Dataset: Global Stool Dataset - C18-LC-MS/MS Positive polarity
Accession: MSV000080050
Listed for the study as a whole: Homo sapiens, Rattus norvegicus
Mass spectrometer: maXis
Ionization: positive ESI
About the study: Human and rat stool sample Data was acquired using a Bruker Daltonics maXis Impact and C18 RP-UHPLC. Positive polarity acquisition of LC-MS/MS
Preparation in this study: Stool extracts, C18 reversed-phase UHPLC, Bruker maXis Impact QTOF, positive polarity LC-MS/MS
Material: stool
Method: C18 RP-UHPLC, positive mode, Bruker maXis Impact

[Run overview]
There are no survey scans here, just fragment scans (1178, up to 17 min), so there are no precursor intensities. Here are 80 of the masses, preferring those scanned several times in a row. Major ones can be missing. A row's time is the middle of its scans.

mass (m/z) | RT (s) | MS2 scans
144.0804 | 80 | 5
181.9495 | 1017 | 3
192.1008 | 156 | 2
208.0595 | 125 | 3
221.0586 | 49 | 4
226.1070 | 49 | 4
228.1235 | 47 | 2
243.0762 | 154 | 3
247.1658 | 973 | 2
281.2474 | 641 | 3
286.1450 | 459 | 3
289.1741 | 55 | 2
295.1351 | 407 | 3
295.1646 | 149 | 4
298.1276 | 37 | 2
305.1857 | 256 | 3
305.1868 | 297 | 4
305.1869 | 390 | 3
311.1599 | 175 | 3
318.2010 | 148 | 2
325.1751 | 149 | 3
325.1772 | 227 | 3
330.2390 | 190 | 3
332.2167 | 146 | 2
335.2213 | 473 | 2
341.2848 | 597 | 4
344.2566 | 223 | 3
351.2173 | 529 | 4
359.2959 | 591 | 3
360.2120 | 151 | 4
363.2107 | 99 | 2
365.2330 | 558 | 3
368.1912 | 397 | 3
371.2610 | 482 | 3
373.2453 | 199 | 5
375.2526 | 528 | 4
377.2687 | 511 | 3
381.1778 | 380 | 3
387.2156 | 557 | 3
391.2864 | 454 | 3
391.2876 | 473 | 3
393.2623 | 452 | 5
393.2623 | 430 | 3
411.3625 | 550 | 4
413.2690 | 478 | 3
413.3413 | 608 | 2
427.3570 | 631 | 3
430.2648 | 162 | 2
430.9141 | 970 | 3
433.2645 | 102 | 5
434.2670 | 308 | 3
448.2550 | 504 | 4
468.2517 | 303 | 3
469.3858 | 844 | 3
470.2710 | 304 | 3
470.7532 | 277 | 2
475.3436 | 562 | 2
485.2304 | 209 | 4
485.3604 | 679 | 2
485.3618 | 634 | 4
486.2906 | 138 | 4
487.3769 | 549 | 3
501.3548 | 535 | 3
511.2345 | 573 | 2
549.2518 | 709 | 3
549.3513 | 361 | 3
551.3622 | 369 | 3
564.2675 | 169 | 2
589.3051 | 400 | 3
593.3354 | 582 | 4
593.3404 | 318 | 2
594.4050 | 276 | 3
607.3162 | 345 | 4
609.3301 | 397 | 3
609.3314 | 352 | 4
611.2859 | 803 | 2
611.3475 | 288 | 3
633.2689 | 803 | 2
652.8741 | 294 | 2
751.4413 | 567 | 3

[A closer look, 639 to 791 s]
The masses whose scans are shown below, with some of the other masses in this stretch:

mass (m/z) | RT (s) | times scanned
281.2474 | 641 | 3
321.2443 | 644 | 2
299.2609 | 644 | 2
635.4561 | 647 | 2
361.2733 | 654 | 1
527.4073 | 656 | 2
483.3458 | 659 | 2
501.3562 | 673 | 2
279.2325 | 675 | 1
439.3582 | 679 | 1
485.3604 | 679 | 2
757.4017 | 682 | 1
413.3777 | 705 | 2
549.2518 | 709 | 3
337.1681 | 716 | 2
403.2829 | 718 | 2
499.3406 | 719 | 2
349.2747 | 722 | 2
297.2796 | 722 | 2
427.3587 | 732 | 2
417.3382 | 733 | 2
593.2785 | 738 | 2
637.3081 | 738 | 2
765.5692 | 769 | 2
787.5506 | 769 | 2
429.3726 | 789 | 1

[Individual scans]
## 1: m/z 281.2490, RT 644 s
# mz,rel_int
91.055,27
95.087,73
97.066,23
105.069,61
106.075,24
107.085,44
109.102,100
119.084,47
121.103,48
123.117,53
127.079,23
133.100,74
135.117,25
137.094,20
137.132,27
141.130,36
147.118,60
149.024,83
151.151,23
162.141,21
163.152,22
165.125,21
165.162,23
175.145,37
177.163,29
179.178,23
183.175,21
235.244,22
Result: Fragments: 133.100 C10H13+, 109.102 C8H13+, 105.069 C8H9+, 95.087 C7H11+. The ion is C18H33O2+. Estimated probability 1.00.

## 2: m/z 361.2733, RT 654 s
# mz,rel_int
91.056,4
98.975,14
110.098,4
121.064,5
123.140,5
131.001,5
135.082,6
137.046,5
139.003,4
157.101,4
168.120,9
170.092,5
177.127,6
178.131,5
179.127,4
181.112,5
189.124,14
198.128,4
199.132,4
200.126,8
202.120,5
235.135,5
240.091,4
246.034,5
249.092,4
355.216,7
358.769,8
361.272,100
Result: Ion formula probably C21H38NaO3+. This ion alone may not settle the call.

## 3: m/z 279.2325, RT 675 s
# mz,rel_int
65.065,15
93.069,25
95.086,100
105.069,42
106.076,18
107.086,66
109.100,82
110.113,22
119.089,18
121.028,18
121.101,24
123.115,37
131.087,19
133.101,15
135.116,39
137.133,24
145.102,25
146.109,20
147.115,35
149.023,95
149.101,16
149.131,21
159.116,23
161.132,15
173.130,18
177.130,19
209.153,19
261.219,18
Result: Assigned product ions: 109.100 C8H13+, 107.086 C8H11+, 105.069 C8H9+, 95.086 C7H11+. The ion is C18H31O2+. Estimated probability 0.97.

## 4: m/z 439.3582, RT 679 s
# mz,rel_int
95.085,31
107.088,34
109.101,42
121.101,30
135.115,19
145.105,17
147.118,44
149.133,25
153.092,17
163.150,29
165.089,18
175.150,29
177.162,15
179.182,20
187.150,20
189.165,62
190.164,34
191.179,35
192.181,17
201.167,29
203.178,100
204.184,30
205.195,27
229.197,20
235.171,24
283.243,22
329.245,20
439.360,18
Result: Fragment formulas: 203.178 C15H23+, 189.165 C14H21+. The ion is C30H47O2+. Estimated probability 1.00. Likely class: Prenol lipids.

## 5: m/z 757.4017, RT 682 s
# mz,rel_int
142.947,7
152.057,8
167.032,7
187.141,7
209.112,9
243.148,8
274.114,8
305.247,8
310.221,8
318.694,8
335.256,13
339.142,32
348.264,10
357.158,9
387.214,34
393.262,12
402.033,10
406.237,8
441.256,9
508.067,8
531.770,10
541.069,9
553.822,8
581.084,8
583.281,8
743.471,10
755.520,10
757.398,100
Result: Unknown.

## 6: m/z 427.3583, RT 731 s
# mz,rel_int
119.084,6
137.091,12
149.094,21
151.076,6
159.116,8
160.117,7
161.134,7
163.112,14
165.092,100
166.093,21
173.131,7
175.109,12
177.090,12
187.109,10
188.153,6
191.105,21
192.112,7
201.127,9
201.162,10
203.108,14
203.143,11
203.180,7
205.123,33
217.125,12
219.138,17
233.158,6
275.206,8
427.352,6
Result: The ion is C29H47O2+. Estimated probability 0.94.
Possible structures for C29H46O2 [M+H]+ (probability): CC(C)=CCCC(C)=CCCC(C)CCCC1(C)CCc2c(C)c(O)c(C)c(C)c2O1: 0.09; CC(C)=CCCC(C)CCCC(C)=CCCC1(C)CCc2c(C)c(O)c(C)c(C)c2O1 (in silico): 0.04; none of these: 0.87

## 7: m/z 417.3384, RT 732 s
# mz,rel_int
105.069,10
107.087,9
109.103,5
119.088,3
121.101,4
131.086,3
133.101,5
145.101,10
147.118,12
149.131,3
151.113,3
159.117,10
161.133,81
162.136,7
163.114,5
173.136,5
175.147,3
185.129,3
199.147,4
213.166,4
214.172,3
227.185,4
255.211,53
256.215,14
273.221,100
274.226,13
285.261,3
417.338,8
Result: Fragment formulas: 273.221 C19H29O+, 161.133 C12H17+. Formula C27H44O3, ion [M+H]+. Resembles Tigogenin (CC1CCC2(OC1)OC1CC3C4CCC5CC(O)CCC5(C)C4CCC3(C)C1C2C) but not peak for peak; possibly an isomer. Belongs to Prenol lipids.

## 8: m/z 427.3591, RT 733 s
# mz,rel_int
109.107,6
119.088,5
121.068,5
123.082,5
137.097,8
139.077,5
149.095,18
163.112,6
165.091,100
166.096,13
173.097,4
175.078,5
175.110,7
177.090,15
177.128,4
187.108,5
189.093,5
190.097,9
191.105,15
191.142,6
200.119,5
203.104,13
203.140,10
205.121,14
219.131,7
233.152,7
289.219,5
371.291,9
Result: Fragment formulas: 371.291 C25H39O2+, 205.121 C13H17O2+, 191.105 C12H15O2+, 177.090 C11H13O2+, 165.091 C10H13O2+, 149.095 C10H13O+. The ion is C29H47O2+. Estimated probability 0.94. Likely class: Prenol lipids.
Possible structures for C29H46O2 [M+H]+ (probability): CC(C)=CCCC(C)=CCCC(C)CCCC1(C)CCc2c(C)c(O)c(C)c(C)c2O1: 0.48; none of these: 0.52

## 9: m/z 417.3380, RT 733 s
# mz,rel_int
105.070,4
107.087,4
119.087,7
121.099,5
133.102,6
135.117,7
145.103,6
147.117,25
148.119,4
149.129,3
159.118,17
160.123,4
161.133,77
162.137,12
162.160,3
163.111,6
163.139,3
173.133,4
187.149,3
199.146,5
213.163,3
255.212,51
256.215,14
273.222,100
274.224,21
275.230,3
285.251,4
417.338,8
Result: Fragments: 273.222 C19H29O+, 161.133 C12H17+. [M+H]+ of C27H44O3. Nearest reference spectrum Tigogenin, CC1CCC2(OC1)OC1CC3C4CCC5CC(O)CCC5(C)C4CCC3(C)C1C2C; the fit is partial, so an isomer is as likely. Belongs to Prenol lipids.

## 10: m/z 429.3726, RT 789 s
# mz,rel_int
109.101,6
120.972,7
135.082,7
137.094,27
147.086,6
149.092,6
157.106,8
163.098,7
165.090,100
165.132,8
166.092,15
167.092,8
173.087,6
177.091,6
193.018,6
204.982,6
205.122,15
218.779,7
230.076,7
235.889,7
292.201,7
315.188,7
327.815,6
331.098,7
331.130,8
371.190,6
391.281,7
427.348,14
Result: Fragments: 205.122 C13H17O2+, 165.090 C10H13O2+. The ion is C29H49O2+. Estimated probability 0.91.

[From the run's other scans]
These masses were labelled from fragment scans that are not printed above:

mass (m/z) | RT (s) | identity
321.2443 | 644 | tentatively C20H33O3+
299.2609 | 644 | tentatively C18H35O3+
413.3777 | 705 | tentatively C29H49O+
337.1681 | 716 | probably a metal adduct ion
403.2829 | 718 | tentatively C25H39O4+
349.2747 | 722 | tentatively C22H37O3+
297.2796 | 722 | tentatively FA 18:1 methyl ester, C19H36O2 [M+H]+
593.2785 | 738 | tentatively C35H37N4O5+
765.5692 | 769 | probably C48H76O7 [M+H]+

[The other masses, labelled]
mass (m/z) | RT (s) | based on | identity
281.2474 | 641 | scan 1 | C18H33O2+
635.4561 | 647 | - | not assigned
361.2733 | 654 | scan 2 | tentatively C21H38NaO3+
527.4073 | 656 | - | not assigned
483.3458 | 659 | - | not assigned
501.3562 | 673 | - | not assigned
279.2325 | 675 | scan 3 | C18H31O2+
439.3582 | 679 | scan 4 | C30H47O2+
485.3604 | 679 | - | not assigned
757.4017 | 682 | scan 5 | not assigned
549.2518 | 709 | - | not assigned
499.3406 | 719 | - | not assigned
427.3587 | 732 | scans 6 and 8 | C29H47O2+
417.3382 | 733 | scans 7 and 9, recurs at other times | tentatively Tigogenin or an isomer, C27H44O3 [M+H]+ (perhaps background, or a peak's tail)
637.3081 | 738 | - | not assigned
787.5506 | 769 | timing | probably [M+Na]+ of the molecule that gives 765.5692 (C48H76O7)
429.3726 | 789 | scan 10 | C29H49O2+

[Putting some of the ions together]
- At 769 s, 2 masses probably come from one molecule, C48H76O7: 765.5692 [M+H]+ and 787.5506 [M+Na]+.